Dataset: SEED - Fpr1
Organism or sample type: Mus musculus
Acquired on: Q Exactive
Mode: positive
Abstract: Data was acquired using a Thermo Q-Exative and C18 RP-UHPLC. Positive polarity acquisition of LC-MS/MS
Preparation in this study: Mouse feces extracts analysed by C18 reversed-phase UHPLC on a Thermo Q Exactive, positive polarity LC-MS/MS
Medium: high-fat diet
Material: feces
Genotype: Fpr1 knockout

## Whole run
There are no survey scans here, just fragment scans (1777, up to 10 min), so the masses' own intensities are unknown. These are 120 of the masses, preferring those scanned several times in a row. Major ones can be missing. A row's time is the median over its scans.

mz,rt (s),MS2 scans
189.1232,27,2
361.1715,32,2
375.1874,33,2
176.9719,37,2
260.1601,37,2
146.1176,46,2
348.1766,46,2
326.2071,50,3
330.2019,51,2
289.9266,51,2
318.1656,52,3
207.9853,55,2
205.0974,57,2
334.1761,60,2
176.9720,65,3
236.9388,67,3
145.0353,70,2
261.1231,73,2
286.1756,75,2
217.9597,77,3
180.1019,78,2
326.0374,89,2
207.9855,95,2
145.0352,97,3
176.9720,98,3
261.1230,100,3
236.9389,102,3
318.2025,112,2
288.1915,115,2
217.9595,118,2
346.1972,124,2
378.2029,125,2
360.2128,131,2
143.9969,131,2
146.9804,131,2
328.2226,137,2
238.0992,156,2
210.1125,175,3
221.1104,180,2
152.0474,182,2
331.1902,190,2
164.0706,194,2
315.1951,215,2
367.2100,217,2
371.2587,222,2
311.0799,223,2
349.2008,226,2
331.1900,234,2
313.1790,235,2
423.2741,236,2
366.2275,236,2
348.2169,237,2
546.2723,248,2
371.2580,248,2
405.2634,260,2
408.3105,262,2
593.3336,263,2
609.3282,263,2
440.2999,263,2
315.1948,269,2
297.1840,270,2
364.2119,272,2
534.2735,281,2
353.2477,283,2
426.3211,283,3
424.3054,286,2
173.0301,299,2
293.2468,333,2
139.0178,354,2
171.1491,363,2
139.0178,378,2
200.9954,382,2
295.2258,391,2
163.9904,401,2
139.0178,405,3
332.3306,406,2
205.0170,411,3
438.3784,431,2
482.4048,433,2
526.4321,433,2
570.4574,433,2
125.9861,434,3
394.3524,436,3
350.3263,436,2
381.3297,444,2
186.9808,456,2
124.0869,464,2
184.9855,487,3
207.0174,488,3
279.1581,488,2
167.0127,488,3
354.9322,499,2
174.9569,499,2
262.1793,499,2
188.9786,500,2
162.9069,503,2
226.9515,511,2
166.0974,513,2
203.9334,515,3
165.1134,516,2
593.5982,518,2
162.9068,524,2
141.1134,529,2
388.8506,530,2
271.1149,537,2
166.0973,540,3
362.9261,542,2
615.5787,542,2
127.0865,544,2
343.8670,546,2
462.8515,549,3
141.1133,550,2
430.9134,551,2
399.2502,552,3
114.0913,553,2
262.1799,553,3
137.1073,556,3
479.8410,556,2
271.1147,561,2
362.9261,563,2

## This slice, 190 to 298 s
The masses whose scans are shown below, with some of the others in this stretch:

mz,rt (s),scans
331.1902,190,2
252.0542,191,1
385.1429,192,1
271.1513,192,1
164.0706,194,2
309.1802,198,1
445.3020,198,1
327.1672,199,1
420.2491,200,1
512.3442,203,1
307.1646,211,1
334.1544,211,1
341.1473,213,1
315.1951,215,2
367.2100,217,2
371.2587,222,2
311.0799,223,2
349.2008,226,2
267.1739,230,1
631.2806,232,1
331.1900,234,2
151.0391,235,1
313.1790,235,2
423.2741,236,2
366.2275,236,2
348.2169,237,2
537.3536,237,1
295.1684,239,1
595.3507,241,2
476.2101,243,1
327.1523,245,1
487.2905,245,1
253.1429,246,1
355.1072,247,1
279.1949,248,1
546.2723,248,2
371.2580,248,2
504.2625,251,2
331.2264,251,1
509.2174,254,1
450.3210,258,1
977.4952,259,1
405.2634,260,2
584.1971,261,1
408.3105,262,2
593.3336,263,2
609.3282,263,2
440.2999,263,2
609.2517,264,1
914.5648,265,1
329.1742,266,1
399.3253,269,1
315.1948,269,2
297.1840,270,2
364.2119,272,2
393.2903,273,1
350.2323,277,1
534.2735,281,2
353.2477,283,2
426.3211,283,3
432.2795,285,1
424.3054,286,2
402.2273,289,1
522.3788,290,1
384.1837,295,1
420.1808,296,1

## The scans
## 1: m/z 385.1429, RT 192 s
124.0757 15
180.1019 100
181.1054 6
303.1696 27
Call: Low-mass fragments fit 124.0757 C7H10NO+. Formula candidates: C17H25N2O6S+ 0.27. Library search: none.

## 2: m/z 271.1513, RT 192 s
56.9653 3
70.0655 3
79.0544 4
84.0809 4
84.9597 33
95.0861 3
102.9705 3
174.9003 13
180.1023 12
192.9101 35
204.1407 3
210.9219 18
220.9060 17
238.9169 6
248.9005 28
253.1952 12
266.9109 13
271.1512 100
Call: Reads as inorganic or metal-containing ion.

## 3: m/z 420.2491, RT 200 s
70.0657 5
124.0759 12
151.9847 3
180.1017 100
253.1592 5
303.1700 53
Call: Formula candidates: C22H34N3O5+ 0.76. The first would be C22H33N3O5 as [M+H]+. Assuming C22H34N3O5+: assigned product ions: 303.1700 C17H23N2O3+, 253.1592 C18H21O+, 180.1017 C10H14NO2+, 124.0759 C7H10NO+, 70.0657 C4H8N+. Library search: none.

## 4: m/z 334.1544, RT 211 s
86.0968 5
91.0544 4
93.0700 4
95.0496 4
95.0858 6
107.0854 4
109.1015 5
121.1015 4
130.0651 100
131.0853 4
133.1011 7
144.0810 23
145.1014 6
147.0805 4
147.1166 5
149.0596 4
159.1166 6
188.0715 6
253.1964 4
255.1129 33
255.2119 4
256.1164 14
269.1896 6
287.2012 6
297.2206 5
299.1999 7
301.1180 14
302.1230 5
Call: Tentatively O=C(O)C(Cc1c[nH]c2ccccc12)NCc1c[nH]c2ccccc12 or a related isomer (C20H19N3O2, [M+H]+).
Annotated peaks: 255.1129: C15H15N2O2+ (loss of C5H5N); 188.0715: C11H10NO2+; 159.1166: C12H15+; 147.1166: C11H15+; 145.1014: C11H13+; 144.0810: C10H10N+; 133.1011: C10H13+; 130.0651: C9H8N+; 121.1015: C9H13+; 109.1015: C8H13+; 107.0854: C8H11+; 95.0858: C7H11+; 95.0496: C6H7O+; 93.0700: C7H9+; 91.0544: C7H7+; 86.0968: C5H12N+

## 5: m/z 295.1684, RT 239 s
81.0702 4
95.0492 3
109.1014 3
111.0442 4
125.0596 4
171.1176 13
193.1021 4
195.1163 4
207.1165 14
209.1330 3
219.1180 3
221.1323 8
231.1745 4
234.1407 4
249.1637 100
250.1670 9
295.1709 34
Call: Composition C20H23O2+; not identified further.
Annotated peaks: 295.1709: precursor; 249.1637: C19H21+ (loss of CH2O2); 221.1323: C17H17+ (loss of C3H6O2); 207.1165: C16H15+ (loss of C4H8O2); 171.1176: C13H15+; 111.0442: C6H7O2+; 81.0702: C6H9+

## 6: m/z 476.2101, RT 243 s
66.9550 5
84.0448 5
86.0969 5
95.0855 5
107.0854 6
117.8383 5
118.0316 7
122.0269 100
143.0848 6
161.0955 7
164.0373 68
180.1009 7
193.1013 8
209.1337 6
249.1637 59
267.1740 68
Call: Composition C25H34NO6S+; not identified further.
Annotated peaks: 267.1740: C19H23O+; 249.1637: C19H21+; 193.1013: C15H13+; 164.0373: C5H10NO3S+; 161.0955: C11H13O+; 143.0848: C11H11+; 122.0269: C3H8NO2S+; 118.0316: C4H8NOS+; 107.0854: C8H11+; 95.0855: C7H11+; 86.0969: C5H12N+; 84.0448: C4H6NO+

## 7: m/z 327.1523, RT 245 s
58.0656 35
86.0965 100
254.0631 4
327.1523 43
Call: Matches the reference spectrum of Acepromazine. Formula C19H22N2OS, ion [M+H]+, structure S1c2ccccc2N(CCCN(C)C)c2cc(C(C)=O)ccc21. Compound class: Organoheterocyclic compounds / Benzothiazines.
Annotated peaks: 327.1523: precursor; 254.0631: C15H12NOS+ (piece *CN1c2ccccc2Sc2ccc(C(C)=O)cc21); 86.0965: C5H12N+ (piece *CCCN(C)C); 58.0656: C3H8N+ dimethyliminium

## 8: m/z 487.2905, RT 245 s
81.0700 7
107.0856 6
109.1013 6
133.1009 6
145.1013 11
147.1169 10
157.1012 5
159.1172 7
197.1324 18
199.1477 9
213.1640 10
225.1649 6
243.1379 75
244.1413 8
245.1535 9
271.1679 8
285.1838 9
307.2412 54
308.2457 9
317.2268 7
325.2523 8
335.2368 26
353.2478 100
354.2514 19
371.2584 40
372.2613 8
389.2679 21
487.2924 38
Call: Low-mass fragments fit 159.1172 C12H15+, 157.1012 C12H13+, 147.1169 C11H15+, 145.1013 C11H13+, 133.1009 C10H13+, 109.1013 C8H13+, 107.0856 C8H11+, 81.0700 C6H9+. Formula: undetermined. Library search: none.

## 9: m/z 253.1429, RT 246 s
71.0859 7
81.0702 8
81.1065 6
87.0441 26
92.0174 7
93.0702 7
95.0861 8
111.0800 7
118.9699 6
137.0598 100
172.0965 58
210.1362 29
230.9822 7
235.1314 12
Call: Likely formula C14H20O4 ([M+H]+, ion C14H21O4+).
Annotated peaks: 137.0598: C8H9O2+; 111.0800: C7H11O+; 95.0861: C7H11+; 93.0702: C7H9+; 87.0441: C4H7O2+; 81.0702: C6H9+; 71.0859: C5H11+

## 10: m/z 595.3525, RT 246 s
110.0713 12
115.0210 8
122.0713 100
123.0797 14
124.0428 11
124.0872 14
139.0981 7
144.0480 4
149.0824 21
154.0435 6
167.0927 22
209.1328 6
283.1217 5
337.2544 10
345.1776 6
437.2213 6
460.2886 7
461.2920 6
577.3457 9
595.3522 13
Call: Formula only (level 4): C28H47FN8O3S, [M+H]+.
Annotated peaks: 595.3522: precursor; 577.3457: C28H46FN8O2S+ (loss of H2O); 461.2920: C25H38FN4O3+; 345.1776: C15H21N8O2+; 283.1217: C12H19N4O2S+; 167.0927: C7H11N4O+; 144.0480: C6H10NOS+; 124.0428: C3H10NO2S+; 122.0713: C6H8N3+; 115.0210: C5H7OS+; 110.0713: C5H8N3+

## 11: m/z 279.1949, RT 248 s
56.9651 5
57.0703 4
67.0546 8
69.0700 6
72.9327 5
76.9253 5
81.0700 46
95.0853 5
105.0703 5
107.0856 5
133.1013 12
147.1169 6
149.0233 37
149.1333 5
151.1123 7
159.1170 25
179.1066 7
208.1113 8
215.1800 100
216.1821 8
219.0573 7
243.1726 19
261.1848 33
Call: Composition C17H27O3+; not identified further.
Annotated peaks: 261.1848: C17H25O2+ (loss of H2O); 215.1800: C16H23+ (loss of CH2O2 + H2O); 179.1066: C11H15O2+; 159.1170: C12H15+; 151.1123: C10H15O+; 149.1333: C11H17+; 147.1169: C11H15+; 133.1013: C10H13+; 107.0856: C8H11+; 105.0703: C8H9+; 95.0853: C7H11+; 81.0700: C6H9+; 69.0700: C5H9+; 67.0546: C5H7+; 57.0703: C4H9+

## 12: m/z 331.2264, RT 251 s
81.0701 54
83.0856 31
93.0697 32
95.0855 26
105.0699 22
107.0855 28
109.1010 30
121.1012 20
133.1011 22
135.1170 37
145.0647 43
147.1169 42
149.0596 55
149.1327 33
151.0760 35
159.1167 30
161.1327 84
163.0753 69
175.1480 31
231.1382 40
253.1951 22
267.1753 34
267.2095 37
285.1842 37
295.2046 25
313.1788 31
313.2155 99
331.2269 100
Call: Likely formula C21H30O3 ([M+H]+, ion C21H31O3+).
Chance of each structure for C21H30O3 [M+H]+: CC12CCC3C(CCC4CC(O)CCC43C)C1CC1OC(=O)C=C12 (in silico) (0.10); CC12CCC3C(CCC4CC(CC(=O)O)=CCC43C)C1CCC2=O (0.06); CC12CCC(O)CC1=CCC1C2CCC2(C)C1CC1CC(=O)OC12 (0.04); CC12CC=CCC1CCC1C2CCC2(C)C(C(=O)C(=O)O)CCC12 (0.04); none of these (0.76)
Annotated peaks: 331.2269: precursor; 313.2155: C21H29O2+ (loss of H2O); 295.2046: C21H27O+ (loss of 2 H2O); 285.1842: C19H25O2+ (loss of C2H6O); 267.1753: C19H23O+; 253.1951: C19H25+ (loss of C2H6O3); 231.1382: C15H19O2+; 175.1480: C13H19+; 163.0753: C10H11O2+; 161.1327: C12H17+; 159.1167: C12H15+; 151.0760: C9H11O2+; 149.1327: C11H17+; 149.0596: C9H9O2+; 147.1169: C11H15+; 145.0647: C10H9O+; 135.1170: C10H15+; 133.1011: C10H13+; 121.1012: C9H13+; 109.1010: C8H13+; 107.0855: C8H11+; 105.0699: C8H9+; 95.0855: C7H11+; 93.0697: C7H9+; 83.0856: C6H11+; 81.0701: C6H9+

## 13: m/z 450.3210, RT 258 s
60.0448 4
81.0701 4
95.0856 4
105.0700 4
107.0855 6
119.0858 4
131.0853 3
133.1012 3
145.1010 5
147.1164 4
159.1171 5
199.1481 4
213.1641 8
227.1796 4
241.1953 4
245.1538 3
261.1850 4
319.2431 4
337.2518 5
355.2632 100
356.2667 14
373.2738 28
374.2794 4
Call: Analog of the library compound (CC(CCC(=O)O)C1CCC2C3C(O)CC4CC(NCC(=O)O)CCC4(C)C3CC(O)C12C); mass difference -15.9949, -O. 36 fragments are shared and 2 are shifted. Formula C26H43NO5, [M+H]+. Likely change: one oxygen fewer (a deoxy form). The scaffold is a hypothesis.
Annotated peaks: 373.2738: C24H37O3+ (loss of C2H7NO2); 355.2632: C24H35O2+; 337.2518: C24H33O+; 319.2431: C24H31+; 261.1850: C17H25O2+; 245.1538: C16H21O2+; 241.1953: C18H25+; 227.1796: C17H23+; 213.1641: C16H21+; 199.1481: C15H19+; 159.1171: C12H15+; 147.1164: C11H15+; 145.1010: C11H13+; 133.1012: C10H13+; 131.0853: C10H11+; 119.0858: C9H11+; 107.0855: C8H11+; 105.0700: C8H9+; 95.0856: C7H11+; 81.0701: C6H9+; 60.0448: C2H6NO+

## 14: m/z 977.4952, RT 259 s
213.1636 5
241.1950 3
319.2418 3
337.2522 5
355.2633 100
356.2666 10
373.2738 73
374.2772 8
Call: Composition C48H81O16S2+; not identified further. Likely class: Steroids and steroid derivatives.
Chance of each structure for C24H40O8S [2M+H]+: Cholic acid 3-sulfate, CC(CCC(=O)O)C1CCC2C3C(O)CC4CC(OS(=O)(=O)O)CCC4(C)C3CC(O)C12C (0.13); none of these (0.87)
Annotated peaks: 373.2738: C24H37O3+; 355.2633: C24H35O2+; 337.2522: C24H33O+; 213.1636: C16H21+

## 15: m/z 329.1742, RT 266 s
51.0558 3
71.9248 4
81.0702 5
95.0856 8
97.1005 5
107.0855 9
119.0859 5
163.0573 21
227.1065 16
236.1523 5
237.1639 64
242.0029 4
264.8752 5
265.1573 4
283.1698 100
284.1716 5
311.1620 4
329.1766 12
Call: Composition C20H25O4+; not identified further.
Annotated peaks: 329.1766: precursor; 283.1698: C19H23O2+ (loss of CH2O2); 237.1639: C18H21+ (loss of C2H4O4); 227.1065: C15H15O2+; 119.0859: C9H11+; 107.0855: C8H11+; 97.1005: C7H13+; 95.0856: C7H11+; 81.0702: C6H9+

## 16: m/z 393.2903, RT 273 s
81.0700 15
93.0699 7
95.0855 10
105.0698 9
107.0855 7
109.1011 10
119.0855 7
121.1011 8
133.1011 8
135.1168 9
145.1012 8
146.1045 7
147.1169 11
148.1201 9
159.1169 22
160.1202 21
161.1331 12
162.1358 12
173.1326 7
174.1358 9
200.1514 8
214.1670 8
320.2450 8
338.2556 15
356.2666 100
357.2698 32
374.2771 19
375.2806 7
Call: Best ion formula, uncertain: C24H39O4+. The selected precursor is its M+2 isotope peak.

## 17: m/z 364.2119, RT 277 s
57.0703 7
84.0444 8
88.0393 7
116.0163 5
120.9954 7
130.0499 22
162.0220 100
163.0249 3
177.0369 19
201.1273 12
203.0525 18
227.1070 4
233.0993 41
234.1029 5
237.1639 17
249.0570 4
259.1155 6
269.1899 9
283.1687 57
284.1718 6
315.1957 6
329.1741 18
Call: Composition C20H30NO5+; not identified further. A better scan would help confirm this. Some main peaks are unassigned, so the spectrum may be mixed.

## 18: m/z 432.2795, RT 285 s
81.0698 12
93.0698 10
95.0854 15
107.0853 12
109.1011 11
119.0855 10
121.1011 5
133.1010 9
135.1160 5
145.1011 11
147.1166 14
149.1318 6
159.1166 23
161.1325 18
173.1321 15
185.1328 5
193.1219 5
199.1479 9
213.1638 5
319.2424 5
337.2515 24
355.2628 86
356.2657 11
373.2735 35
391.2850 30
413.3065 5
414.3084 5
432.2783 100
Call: Composition C24H40NaO5+; not identified further. The selected precursor is its M+1 isotope peak.

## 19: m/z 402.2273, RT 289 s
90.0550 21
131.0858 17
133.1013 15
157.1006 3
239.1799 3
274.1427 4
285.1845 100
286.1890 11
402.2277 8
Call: Best ion formula, uncertain: C23H32NO5+. Likely class: Prenol lipids.
Annotated peaks: 402.2277: precursor; 285.1845: C19H25O2+; 133.1013: C10H13+; 131.0858: C10H11+; 90.0550: C3H8NO2+

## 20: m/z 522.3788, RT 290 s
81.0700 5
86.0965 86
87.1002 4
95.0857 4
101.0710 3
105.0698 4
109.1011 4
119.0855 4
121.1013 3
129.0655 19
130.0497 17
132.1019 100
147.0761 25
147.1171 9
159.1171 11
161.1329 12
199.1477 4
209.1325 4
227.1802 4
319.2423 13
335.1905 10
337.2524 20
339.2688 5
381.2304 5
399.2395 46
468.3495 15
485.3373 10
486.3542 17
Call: Likely formula C30H51NO6 ([M+H]+, ion C30H52NO6+). Likely class: Steroids and steroid derivatives.
Chance of each structure for C30H51NO6 [M+H]+: CC(C)CC(NC(=O)CCC(C)C1CCC2C3C(O)C(O)C4CC(O)CCC4(C)C3CCC12C)C(=O)O (in silico) (0.20); Ile/Leu-gMCA, CCC(C)C(NC(=O)CCC(C)C1CCC2C3C(O)C(O)C4CC(O)CCC4(C)C3CCC12C)C(=O)O (in silico) (0.03); none of these (0.77)
Annotated peaks: 161.1329: C12H17+; 159.1171: C12H15+; 147.1171: C11H15+; 132.1019: C6H14NO2+; 130.0497: C5H8NO3+; 86.0965: C5H12N+; 81.0700: C6H9+

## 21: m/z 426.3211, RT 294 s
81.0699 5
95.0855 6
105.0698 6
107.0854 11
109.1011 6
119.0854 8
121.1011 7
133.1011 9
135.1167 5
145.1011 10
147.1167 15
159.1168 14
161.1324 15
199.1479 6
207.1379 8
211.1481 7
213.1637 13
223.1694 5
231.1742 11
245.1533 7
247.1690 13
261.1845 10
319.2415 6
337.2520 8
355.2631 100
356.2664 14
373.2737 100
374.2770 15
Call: [M+NH4]+ of C24H40O5. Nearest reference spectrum cholic acid, CC(CCC(=O)O)C1CCC2C3C(O)CC4CC(O)CCC4(C)C3CC(O)C12C; the fit is partial, so an isomer is as likely.
Annotated peaks: 373.2737: C24H37O3+ (loss of 2 H2O + NH3); 355.2631: C24H35O2+; 337.2520: C24H33O+; 213.1637: C16H21+; 199.1479: C15H19+; 161.1324: C12H17+; 159.1168: C12H15+; 147.1167: C11H15+; 145.1011: C11H13+; 135.1167: C10H15+; 133.1011: C10H13+; 121.1011: C9H13+; 119.0854: C9H11+; 107.0854: C8H11+; 105.0698: C8H9+; 95.0855: C7H11+; 81.0699: C6H9+

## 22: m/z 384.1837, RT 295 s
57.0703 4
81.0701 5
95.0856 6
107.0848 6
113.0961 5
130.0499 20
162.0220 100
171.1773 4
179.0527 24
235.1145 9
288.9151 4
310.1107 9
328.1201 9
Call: Likely formula C19H29NO5S ([M+H]+, ion C19H30NO5S+).
Annotated peaks: 328.1201: C15H22NO5S+ (loss of C4H8); 310.1107: C15H20NO4S+ (loss of C4H10O); 235.1145: C14H19OS+; 179.0527: C10H11OS+; 162.0220: C5H8NO3S+; 130.0499: C5H8NO3+; 113.0961: C7H13O+; 107.0848: C8H11+; 95.0856: C7H11+; 81.0701: C6H9+

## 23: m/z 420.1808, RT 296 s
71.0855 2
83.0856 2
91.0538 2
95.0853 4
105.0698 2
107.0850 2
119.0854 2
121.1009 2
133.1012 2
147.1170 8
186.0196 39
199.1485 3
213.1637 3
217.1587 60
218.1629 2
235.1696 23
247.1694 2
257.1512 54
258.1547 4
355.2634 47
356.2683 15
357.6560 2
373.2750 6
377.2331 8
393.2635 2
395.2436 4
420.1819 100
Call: Likely formula C20H31NO5S ([M+Na]+, ion C20H31NNaO5S+).
Annotated peaks: 420.1819: precursor; 257.1512: C15H22NaO2+; 235.1696: C15H23O2+; 217.1587: C15H21O+; 213.1637: C16H21+; 199.1485: C15H19+; 186.0196: C5H9NNaO3S+; 147.1170: C11H15+; 121.1009: C9H13+; 95.0853: C7H11+; 83.0856: C6H11+

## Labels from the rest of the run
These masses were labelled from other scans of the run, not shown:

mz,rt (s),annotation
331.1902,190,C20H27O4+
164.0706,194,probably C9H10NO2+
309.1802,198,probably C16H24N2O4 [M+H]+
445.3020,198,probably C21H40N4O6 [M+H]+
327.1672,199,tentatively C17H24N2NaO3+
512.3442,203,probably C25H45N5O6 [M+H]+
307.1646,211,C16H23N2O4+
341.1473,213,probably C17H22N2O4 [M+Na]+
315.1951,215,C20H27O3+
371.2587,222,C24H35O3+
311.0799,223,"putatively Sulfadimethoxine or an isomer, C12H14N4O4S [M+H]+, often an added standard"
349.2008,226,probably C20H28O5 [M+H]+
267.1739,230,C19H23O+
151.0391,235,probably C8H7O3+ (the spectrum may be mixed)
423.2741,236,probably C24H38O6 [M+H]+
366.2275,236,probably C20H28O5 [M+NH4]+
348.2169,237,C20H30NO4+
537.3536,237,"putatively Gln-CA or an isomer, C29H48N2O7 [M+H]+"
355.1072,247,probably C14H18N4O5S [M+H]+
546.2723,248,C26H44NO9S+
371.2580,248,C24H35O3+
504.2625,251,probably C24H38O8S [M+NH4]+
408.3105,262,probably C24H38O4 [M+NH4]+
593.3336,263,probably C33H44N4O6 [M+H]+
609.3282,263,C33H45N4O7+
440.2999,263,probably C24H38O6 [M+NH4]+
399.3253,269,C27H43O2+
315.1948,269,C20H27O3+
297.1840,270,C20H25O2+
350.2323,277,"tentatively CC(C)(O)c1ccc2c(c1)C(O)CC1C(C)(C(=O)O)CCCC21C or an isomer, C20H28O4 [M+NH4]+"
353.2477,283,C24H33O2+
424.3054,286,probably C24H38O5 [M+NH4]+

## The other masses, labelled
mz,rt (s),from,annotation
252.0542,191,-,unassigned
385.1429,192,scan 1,unassigned
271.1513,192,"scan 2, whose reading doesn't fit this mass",unassigned
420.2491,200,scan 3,unassigned
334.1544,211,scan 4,"tentatively O=C(O)C(Cc1c[nH]c2ccccc12)NCc1c[nH]c2ccccc12 or an isomer, C20H19N3O2 [M+H]+"
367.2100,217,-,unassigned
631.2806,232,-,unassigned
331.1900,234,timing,probably [M+H-H2O]+ of the molecule that gives 366.2275 (C20H28O5)
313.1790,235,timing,probably [M+H-2H2O]+ of the molecule that gives 366.2275 (C20H28O5)
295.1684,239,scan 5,C20H23O2+
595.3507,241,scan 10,probably C28H47FN8O3S [M+H]+
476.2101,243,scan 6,C25H34NO6S+
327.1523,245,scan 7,"putatively Acepromazine, C19H22N2OS [M+H]+"
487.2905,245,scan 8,unassigned
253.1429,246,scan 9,probably C14H20O4 [M+H]+
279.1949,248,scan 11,C17H27O3+
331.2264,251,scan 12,probably C21H30O3 [M+H]+
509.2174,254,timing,probably [M+Na]+ of the molecule that gives 504.2625 (C24H38O8S)
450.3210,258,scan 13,probably C26H43NO5 [M+H]+
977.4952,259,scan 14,C48H81O16S2+
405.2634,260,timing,probably [M+H-H2O]+ of the molecule that gives 440.2999 (C24H38O6)
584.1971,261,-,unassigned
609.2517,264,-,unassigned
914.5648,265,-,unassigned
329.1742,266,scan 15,C20H25O4+
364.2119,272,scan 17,probably C20H30NO5+ (the spectrum may be mixed)
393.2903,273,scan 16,perhaps an isotope peak of C24H39O4+
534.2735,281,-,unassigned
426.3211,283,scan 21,"tentatively cholic acid or an isomer, C24H40O5 [M+NH4]+"
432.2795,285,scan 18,perhaps an isotope peak of C24H40NaO5+
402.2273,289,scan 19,tentatively C23H32NO5+
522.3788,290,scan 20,probably C30H51NO6 [M+H]+
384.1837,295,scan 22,probably C19H29NO5S [M+H]+
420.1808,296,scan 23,probably C20H31NO5S [M+Na]+

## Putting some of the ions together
- At 236 s, 3 masses probably come from one molecule, C20H28O5: 366.2275 [M+NH4]+, 331.1900 [M+H-H2O]+ and 313.1790 [M+H-2H2O]+.
- At 251 s, 2 masses probably come from one molecule, C24H38O8S: 504.2625 [M+NH4]+ and 509.2174 [M+Na]+.
- At 263 s, 2 masses probably come from one molecule, C24H38O6: 440.2999 [M+NH4]+ and 405.2634 [M+H-H2O]+.